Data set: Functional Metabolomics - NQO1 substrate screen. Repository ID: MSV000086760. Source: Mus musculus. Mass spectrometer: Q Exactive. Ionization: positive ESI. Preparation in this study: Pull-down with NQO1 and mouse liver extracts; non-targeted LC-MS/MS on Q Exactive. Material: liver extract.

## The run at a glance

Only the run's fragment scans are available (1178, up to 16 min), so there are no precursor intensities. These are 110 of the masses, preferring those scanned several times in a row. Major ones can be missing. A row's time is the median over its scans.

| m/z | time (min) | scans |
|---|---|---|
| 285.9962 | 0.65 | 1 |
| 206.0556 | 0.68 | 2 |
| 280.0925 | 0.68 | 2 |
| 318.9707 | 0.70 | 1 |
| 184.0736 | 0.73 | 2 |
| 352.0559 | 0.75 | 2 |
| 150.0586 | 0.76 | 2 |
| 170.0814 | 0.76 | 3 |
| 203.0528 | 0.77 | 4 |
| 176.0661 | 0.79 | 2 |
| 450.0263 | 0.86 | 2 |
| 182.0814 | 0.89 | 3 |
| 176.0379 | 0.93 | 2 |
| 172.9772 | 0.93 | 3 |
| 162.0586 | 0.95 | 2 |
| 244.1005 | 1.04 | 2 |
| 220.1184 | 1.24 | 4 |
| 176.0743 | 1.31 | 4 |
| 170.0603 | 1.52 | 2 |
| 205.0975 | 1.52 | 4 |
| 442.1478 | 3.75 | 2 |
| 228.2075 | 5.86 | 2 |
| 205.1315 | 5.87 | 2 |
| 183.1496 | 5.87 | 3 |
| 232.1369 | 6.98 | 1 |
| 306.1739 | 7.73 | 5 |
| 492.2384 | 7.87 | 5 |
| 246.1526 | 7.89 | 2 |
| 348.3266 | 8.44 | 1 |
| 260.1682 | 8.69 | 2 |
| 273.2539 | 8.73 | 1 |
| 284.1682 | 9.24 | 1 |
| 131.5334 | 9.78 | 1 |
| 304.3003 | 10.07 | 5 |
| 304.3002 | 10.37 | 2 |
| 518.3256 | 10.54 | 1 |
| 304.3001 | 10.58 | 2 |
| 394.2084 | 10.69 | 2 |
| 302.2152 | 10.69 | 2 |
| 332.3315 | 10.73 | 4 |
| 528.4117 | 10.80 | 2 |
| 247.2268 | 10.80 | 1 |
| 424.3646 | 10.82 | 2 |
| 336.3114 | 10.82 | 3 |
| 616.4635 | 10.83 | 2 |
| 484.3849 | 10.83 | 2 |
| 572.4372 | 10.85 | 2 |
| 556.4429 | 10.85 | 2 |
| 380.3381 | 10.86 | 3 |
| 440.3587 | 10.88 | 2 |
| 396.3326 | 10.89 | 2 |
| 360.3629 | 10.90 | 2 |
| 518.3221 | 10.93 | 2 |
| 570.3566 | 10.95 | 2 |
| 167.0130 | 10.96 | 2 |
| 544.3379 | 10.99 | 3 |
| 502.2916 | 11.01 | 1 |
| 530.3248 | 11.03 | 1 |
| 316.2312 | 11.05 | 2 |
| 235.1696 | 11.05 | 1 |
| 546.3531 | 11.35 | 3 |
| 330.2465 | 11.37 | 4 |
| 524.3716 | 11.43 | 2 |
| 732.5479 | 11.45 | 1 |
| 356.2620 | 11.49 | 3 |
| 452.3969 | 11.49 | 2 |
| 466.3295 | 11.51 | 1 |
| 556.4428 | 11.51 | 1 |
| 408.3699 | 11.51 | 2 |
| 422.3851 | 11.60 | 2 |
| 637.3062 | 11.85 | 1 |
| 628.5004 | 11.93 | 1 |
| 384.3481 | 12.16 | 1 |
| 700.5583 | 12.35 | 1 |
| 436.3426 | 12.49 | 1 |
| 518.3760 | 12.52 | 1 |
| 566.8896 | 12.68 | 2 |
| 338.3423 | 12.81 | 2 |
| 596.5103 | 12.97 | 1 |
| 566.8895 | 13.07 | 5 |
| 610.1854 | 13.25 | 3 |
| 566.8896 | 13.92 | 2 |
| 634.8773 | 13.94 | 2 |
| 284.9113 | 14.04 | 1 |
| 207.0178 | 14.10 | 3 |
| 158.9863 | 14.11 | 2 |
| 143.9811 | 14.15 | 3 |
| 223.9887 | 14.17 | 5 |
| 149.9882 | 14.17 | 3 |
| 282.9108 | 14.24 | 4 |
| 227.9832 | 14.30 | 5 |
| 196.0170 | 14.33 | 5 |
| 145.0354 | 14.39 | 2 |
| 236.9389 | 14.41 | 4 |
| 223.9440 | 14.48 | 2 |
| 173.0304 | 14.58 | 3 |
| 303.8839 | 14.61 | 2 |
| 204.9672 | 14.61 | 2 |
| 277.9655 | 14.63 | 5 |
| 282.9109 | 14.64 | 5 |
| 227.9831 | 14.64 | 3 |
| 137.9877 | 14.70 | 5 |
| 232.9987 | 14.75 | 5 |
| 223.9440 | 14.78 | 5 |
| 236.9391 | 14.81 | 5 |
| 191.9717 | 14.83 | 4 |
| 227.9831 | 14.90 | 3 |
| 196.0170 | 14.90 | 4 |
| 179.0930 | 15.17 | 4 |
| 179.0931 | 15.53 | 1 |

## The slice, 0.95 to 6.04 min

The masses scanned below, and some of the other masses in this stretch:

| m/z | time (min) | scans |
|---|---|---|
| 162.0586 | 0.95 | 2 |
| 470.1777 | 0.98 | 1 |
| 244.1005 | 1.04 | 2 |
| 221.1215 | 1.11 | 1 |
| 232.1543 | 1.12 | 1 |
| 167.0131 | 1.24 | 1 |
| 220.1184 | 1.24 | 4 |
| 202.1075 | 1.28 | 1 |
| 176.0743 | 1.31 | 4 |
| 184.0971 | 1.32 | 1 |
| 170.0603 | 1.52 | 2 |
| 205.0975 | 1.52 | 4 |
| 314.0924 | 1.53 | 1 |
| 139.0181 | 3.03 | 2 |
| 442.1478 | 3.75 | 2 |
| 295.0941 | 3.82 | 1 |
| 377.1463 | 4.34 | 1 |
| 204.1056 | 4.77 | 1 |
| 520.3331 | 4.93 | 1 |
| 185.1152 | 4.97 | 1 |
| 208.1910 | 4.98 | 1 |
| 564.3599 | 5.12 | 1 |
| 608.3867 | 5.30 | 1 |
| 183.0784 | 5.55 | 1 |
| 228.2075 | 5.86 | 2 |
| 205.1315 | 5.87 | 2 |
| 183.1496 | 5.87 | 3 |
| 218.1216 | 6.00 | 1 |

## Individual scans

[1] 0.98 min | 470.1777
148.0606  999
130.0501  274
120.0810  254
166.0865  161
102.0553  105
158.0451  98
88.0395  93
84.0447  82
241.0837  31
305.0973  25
Candidate ion formulas, none certain: C20H28N3O10+ 0.72. If right, neutral C20H27N3O10, [M+H]+. If C20H28N3O10+: fragment formulas: 166.0865 C9H12NO2+, 158.0451 C6H8NO4+, 148.0606 C5H10NO4+, 130.0501 C5H8NO3+, 120.0810 C8H10N+, 102.0553 C4H8NO2+, 88.0395 C3H6NO2+, 84.0447 C4H6NO+.

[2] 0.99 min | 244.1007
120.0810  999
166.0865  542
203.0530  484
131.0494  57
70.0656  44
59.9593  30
No confident match or formula.

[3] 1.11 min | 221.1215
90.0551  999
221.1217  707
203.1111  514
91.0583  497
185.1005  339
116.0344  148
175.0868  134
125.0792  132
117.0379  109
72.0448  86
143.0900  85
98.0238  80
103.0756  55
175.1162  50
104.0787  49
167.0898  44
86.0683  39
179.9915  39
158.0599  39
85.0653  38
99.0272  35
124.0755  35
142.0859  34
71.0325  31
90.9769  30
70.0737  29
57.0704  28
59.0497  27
The ion is C9H18NO5+. What was isolated is the M+1 isotope of that ion.

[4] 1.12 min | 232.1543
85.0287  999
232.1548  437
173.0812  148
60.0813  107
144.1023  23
Lipid: CAR 4:0 (C11H21NO4, [M+H]+).
Assigned peaks:
- 60.0813 = C3H10N+
- 85.0287 = C4H5O2+
- 173.0812 = C8H13O4+
- 232.1548 = precursor

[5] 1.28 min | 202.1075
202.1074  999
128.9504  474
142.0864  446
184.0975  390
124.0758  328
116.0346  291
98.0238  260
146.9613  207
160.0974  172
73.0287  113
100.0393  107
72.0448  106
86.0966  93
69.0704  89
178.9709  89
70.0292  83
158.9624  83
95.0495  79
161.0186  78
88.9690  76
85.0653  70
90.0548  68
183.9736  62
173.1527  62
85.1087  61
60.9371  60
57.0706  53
[M+H-H2O]+ of C9H17NO5; best candidate, uncertain: pantothenic acid, CC(C)(CO)C(O)C(=O)NCCC(=O)O.
Assigned peaks:
- 57.0706 = C4H9+
- 69.0704 = C5H9+
- 70.0292 = C3H4NO+
- 72.0448 = C3H6NO+
- 73.0287 = C3H5O2+
- 85.0653 = C5H9O+
- 86.0966 = C5H12N+
- 90.0548 = C3H8NO2+
- 95.0495 = C6H7O+
- 98.0238 = C4H4NO2+
- 100.0393 = C4H6NO2+
- 116.0346 = C4H6NO3+
- 124.0758 = C7H10NO+
- 142.0864 = C7H12NO2+
- 160.0974 = C7H14NO3+
- 184.0975 = C9H14NO3+
- 202.1074 = precursor
Candidates for C9H17NO5 [M+H-H2O]+, with the chance of each:
- pantothenic acid, CC(C)(CO)C(O)C(=O)NCCC(=O)O (65%)
- not listed (35%)

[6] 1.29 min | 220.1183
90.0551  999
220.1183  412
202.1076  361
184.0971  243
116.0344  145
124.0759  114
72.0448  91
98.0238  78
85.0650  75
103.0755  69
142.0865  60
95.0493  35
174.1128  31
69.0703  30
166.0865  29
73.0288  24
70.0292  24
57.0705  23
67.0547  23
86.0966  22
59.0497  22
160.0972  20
Elutes with scan 5, and the two masses fit one molecule, C9H17NO5, as [M+H-H2O]+ there and [M+H]+ here. Neutral formula C9H17NO5 ([M+H]+); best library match pantothenic acid, SMILES CC(C)(CO)C(O)C(=O)NCCC(=O)O. A positional isomer or stereoisomer could give the same spectrum.
Assigned peaks:
- 57.0705 = C4H9+
- 59.0497 = C3H7O+
- 67.0547 = C5H7+
- 69.0703 = C5H9+
- 70.0292 = C3H4NO+
- 72.0448 = C3H6NO+
- 73.0288 = C3H5O2+
- 85.0650 = C5H9O+
- 86.0966 = C5H12N+
- 90.0551 = C3H8NO2+
- 95.0493 = C6H7O+
- 98.0238 = C4H4NO2+
- 103.0755 = C5H11O2+ from *C(O)C(C)(C)CO
- 116.0344 = C4H6NO3+ from *C(=O)NCCC(=O)O
- 124.0759 = C7H10NO+
- 142.0865 = C7H12NO2+
- 160.0972 = C7H14NO3+ from *CNC(=O)C(O)C(C)(C)CO
- 166.0865 = C9H12NO2+
- 174.1128 = C8H16NO3+
- 184.0971 = C9H14NO3+
- 202.1076 = C9H16NO4+
- 220.1183 = precursor

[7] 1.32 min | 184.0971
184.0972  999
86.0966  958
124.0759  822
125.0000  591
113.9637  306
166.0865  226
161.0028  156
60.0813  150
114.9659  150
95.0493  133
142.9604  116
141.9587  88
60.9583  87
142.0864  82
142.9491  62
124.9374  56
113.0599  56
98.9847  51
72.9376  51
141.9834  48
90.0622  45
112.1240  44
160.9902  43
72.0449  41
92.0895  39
The ion is C9H14NO3+. Possibly formed in the source.
Assigned peaks:
- 60.0813 = C3H10N+
- 72.0449 = C3H6NO+
- 86.0966 = C5H12N+
- 95.0493 = C6H7O+
- 113.0599 = C6H9O2+
- 124.0759 = C7H10NO+
- 142.0864 = C7H12NO2+
- 166.0865 = C9H12NO2+
- 184.0972 = precursor

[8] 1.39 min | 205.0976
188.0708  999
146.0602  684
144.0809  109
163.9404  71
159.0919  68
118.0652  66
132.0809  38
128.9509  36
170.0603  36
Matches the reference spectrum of Tryptophan. Formula C11H12N2O2, ion [M+H]+, structure NC(Cc1c[nH]c2ccccc12)C(=O)O. Alternative with the same formula: O=C(O)CNCc1c[nH]c2ccccc12. Class: Organoheterocyclic compounds > Indoles and derivatives.
Assigned peaks:
- 118.0652 = C8H8N+
- 132.0809 = C9H10N+
- 144.0809 = C10H10N+
- 146.0602 = C9H8NO+
- 159.0919 = C10H11N2+
- 170.0603 = C11H8NO+
- 188.0708 = C11H10NO2+

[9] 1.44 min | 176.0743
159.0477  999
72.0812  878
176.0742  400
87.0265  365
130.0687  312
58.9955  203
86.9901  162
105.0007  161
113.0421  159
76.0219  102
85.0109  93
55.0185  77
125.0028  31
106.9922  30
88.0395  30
Ion C7H14NO2S+, likely [M+H]+ of C7H13NO2S; structure open. Likely class: Carboxylic acids and derivatives.
Assigned peaks:
- 55.0185 = C3H3O+
- 58.9955 = C2H3S+
- 72.0812 = C4H10N+
- 76.0219 = C2H6NS+
- 85.0109 = C4H5S+
- 86.9901 = C3H3OS+
- 87.0265 = C4H7S+
- 105.0007 = C3H5O2S+
- 113.0421 = C6H9S+
- 130.0687 = C6H12NS+
- 159.0477 = C7H11O2S+
- 176.0742 = precursor
Candidates for C7H13NO2S [M+H]+, with the chance of each:
- 2-propyl-1,3-thiazolidine-4-carboxylic acid, CCCC1NC(C(=O)O)CS1 (42%)
- 2-propan-2-yl-1,3-thiazolidine-4-carboxylic acid, CC(C)C1NC(C(=O)O)CS1 (15%)
- not listed (43%)

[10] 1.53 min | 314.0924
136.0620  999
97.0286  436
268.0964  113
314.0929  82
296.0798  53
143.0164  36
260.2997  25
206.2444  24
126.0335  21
[M+H]+ of C11H15N5O4S, probably 5'-Deoxy-5'-(methylsulfinyl)adenosine, C[S+]([O-])CC1OC(n2cnc3c(N)ncnc32)C(O)C1O.
Assigned peaks:
- 97.0286 = C5H5O2+
- 136.0620 = C5H6N5+ protonated adenine
- 314.0929 = precursor
Candidates for C11H15N5O4S [M+H]+, with the chance of each:
- 5'-Deoxy-5'-(methylsulfinyl)adenosine, C[S+]([O-])CC1OC(n2cnc3c(N)ncnc32)C(O)C1O (71%)
- not listed (29%)

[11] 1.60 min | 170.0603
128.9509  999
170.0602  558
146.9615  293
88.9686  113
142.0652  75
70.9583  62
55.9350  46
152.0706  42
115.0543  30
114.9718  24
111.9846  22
The ion is C11H8NO+. Much of the strong signal is not assigned to this ion.

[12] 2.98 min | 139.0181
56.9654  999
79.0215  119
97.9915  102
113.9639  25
Reads as calcium adduct ion (CaC4H7N2O+). This scan alone may not settle the call.

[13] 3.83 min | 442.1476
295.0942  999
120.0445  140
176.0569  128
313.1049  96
folic acid, Nc1nc(=O)c2nc(CNc3ccc(C(=O)NC(CCC(=O)O)C(=O)O)cc3)cnc2[nH]1; C19H19N7O6, [M+H]+. No standard was run. Likely class: Carboxylic acids and derivatives.
Assigned peaks:
- 120.0445 = C7H6NO+
- 176.0569 = C7H6N5O+ from *Cc1cnc2[nH]c(N)nc(=O)c2n1
- 295.0942 = C14H11N6O2+ from *C(=O)c1ccc(NCc2cnc3[nH]c(N)nc(=O)c3n2)cc1
- 313.1049 = C14H13N6O3+
Candidates for C19H19N7O6 [M+H]+, with the chance of each:
- folic acid, Nc1nc(=O)c2nc(CNc3ccc(C(=O)NC(CCC(=O)O)C(=O)O)cc3)cnc2[nH]1 (98%)
- not listed (2%)

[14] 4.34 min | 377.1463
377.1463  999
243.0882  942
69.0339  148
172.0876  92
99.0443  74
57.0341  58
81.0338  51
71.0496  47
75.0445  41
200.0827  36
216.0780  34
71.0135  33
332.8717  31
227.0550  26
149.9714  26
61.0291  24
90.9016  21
Riboflavin, C17H20N4O6, [M+H]+, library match (level 2). SMILES Cc1cc2nc3c(=O)[nH]c(=O)nc-3n(CC(O)C(O)C(O)CO)c2cc1C.
Assigned peaks:
- 57.0341 = C3H5O+
- 61.0291 = C2H5O2+
- 69.0339 = C4H5O+
- 71.0135 = C3H3O2+
- 71.0496 = C4H7O+
- 75.0445 = C3H7O2+
- 81.0338 = C5H5O+
- 99.0443 = C5H7O2+
- 172.0876 = C10H10N3+
- 200.0827 = C11H10N3O+
- 243.0882 = C12H11N4O2+ from *n1c2nc(=O)[nH]c(=O)c-2nc2cc(C)c(C)cc21
- 377.1463 = precursor

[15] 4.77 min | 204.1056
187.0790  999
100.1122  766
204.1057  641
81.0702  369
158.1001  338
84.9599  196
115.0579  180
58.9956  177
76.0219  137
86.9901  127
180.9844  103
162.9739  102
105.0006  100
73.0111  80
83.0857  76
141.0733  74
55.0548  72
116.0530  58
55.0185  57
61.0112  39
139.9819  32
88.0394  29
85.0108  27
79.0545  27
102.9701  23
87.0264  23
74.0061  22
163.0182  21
Ion C9H18NO2S+, likely [M+H]+ of C9H17NO2S; structure open. Likely class: Carboxylic acids and derivatives.
Assigned peaks:
- 55.0185 = C3H3O+
- 55.0548 = C4H7+
- 58.9956 = C2H3S+
- 73.0111 = C3H5S+
- 76.0219 = C2H6NS+
- 81.0702 = C6H9+
- 83.0857 = C6H11+
- 86.9901 = C3H3OS+
- 100.1122 = C6H14N+
- 105.0006 = C3H5O2S+
- 115.0579 = C6H11S+
- 116.0530 = C5H10NS+
- 141.0733 = C8H13S+
- 158.1001 = C8H16NS+
- 187.0790 = C9H15O2S+
- 204.1057 = precursor
Candidates for C9H17NO2S [M+H]+, with the chance of each:
- 2-pentyl-1,3-thiazolidine-4-carboxylic acid, CCCCCC1NC(C(=O)O)CS1 (27%)
- 2-pentan-2-yl-1,3-thiazolidine-4-carboxylic acid, CCCC(C)C1NC(C(=O)O)CS1 (12%)
- CC(C)CCC1NC(C(=O)O)CS1 (in silico) (4%)
- CCC(C)CC1NC(C(=O)O)CS1 (in silico) (3%)
- not listed (54%)

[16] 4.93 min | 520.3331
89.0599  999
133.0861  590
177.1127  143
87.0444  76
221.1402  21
undecaethylene glycol, C22H46O12, [M+NH4]+, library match (level 2). SMILES O(CCOCCOCCO)CCOCCOCCOCCOCCOCCOCCOCCO.
Assigned peaks:
- 87.0444 = C4H7O2+
- 89.0599 = C4H9O2+ from *CCOCCO
- 133.0861 = C6H13O3+ from *CCOCCOCCO
- 177.1127 = C8H17O4+ from *CCOCCOCCOCCO

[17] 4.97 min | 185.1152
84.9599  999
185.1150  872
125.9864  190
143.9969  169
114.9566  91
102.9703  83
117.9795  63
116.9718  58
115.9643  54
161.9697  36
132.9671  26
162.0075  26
Reads as inorganic or metal-containing ion. This scan alone may not settle the call.

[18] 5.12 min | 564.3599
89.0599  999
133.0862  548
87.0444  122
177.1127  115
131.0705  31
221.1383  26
C24H50O13, [M+NH4]+: dodecaethylene glycol or an isomer (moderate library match). OCCOCCOCCOCCOCCOCCOCCOCCOCCOCCOCCOCCO.
Assigned peaks:
- 87.0444 = C4H7O2+
- 89.0599 = C4H9O2+
- 131.0705 = C6H11O3+
- 133.0862 = C6H13O3+
- 177.1127 = C8H17O4+
- 221.1383 = C10H21O5+

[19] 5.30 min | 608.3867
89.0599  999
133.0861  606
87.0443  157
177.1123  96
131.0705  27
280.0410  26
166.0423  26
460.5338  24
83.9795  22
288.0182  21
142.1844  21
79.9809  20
HO-PEG13-OH, OCCOCCOCCOCCOCCOCCOCCOCCOCCOCCOCCOCCOCCO; C26H54O14, [M+NH4]+. No standard was run.
Assigned peaks:
- 87.0443 = C4H7O2+
- 89.0599 = C4H9O2+ from *CCOCCO
- 133.0861 = C6H13O3+ from *CCOCCOCCO
- 177.1123 = C8H17O4+ from *CCOCCOCCOCCO
Candidates for C26H54O14 [M+NH4]+, with the chance of each:
- HO-PEG13-OH, OCCOCCOCCOCCOCCOCCOCCOCCOCCOCCOCCOCCOCCO (97%)
- not listed (3%)

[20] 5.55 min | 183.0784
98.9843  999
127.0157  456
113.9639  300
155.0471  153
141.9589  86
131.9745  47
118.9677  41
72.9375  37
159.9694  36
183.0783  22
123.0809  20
Triethyl phosphate, CCOP(=O)(OCC)OCC; C6H15O4P, [M+H]+. No standard was run. Likely class: Organic phosphoric acids and derivatives.
Assigned peaks:
- 98.9843 = H4O4P+
- 127.0157 = C2H8O4P+
- 155.0471 = C4H12O4P+
- 183.0783 = precursor
Candidates for C6H15O4P [M+H]+, with the chance of each:
- Triethyl phosphate, CCOP(=O)(OCC)OCC (97%)
- not listed (3%)

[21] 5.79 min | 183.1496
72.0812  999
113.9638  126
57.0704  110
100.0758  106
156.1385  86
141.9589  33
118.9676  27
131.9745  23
The ion is C10H19N2O+.
Assigned peaks:
- 57.0704 = C4H9+
- 72.0812 = C4H10N+
- 100.0758 = C5H10NO+
- 156.1385 = C9H18NO+

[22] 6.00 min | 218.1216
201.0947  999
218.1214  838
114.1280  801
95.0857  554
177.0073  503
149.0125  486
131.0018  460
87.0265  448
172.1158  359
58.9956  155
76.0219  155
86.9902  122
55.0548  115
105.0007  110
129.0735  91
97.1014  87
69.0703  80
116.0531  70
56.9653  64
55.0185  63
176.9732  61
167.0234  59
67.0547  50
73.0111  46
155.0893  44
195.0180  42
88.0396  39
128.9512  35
Ion C10H20NO2S+, likely [M+H]+ of C10H19NO2S; structure open. Likely class: Carboxylic acids and derivatives.
Assigned peaks:
- 55.0185 = C3H3O+
- 55.0548 = C4H7+
- 58.9956 = C2H3S+
- 67.0547 = C5H7+
- 69.0703 = C5H9+
- 73.0111 = C3H5S+
- 76.0219 = C2H6NS+
- 86.9902 = C3H3OS+
- 87.0265 = C4H7S+
- 95.0857 = C7H11+
- 97.1014 = C7H13+
- 105.0007 = C3H5O2S+
- 114.1280 = C7H16N+
- 116.0531 = C5H10NS+
- 129.0735 = C7H13S+
- 155.0893 = C9H15S+
- 172.1158 = C9H18NS+
- 201.0947 = C10H17O2S+
- 218.1214 = precursor
Candidates for C10H19NO2S [M+H]+, with the chance of each:
- 2-hexyl-1,3-thiazolidine-4-carboxylic acid, CCCCCCC1NC(C(=O)O)CS1 (38%)
- not listed (62%)

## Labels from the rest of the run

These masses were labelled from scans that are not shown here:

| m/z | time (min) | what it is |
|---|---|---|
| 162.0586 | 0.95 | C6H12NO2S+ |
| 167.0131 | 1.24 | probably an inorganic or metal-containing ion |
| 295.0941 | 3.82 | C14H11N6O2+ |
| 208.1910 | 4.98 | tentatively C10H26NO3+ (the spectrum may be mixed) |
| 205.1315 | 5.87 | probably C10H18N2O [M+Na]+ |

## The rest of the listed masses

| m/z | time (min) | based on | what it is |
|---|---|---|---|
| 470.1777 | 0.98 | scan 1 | unknown |
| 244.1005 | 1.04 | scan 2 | unknown |
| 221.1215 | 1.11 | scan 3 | perhaps an isotope peak of C9H18NO5+ |
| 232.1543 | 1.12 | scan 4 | CAR 4:0, C11H21NO4 [M+H]+ |
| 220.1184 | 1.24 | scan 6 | putatively pantothenic acid, C9H17NO5 [M+H]+ |
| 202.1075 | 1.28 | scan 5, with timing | probably [M+H-H2O]+ of the molecule that gives 220.1184 (putatively pantothenic acid) |
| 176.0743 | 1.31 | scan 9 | probably C7H13NO2S [M+H]+ |
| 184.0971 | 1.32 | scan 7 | probably C9H14NO3+ |
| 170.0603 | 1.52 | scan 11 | probably C11H8NO+ (the spectrum may be mixed) |
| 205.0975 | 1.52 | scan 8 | putatively Tryptophan or an isomer, C11H12N2O2 [M+H]+ |
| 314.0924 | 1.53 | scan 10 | likely 5'-Deoxy-5'-(methylsulfinyl)adenosine, C11H15N5O4S [M+H]+ |
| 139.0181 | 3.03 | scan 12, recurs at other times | probably a calcium adduct ion (perhaps background, or a peak's tail) |
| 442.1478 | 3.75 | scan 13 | folic acid, C19H19N7O6 [M+H]+ |
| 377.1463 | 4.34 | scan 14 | putatively Riboflavin, C17H20N4O6 [M+H]+ |
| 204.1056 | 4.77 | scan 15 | probably C9H17NO2S [M+H]+ |
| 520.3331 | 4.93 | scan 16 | putatively undecaethylene glycol, C22H46O12 [M+NH4]+, usually a lab contaminant |
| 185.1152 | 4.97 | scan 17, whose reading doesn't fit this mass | unknown |
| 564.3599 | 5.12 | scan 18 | tentatively dodecaethylene glycol or an isomer, C24H50O13 [M+NH4]+, usually a lab contaminant |
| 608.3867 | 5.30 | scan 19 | HO-PEG13-OH, C26H54O14 [M+NH4]+, usually a lab contaminant |
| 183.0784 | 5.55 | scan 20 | Triethyl phosphate, C6H15O4P [M+H]+, usually a lab contaminant |
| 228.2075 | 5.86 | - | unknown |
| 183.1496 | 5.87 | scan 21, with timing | probably [M+H]+ of the molecule that gives 205.1315 (C10H18N2O) |
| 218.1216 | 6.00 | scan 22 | probably C10H19NO2S [M+H]+ |

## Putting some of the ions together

- At 1.24 min, 2 masses probably come from one molecule, putatively pantothenic acid (C9H17NO5): 220.1184 [M+H]+ and 202.1075 [M+H-H2O]+.
- At 5.87 min, 2 masses probably come from one molecule, C10H18N2O: 205.1315 [M+Na]+ and 183.1496 [M+H]+.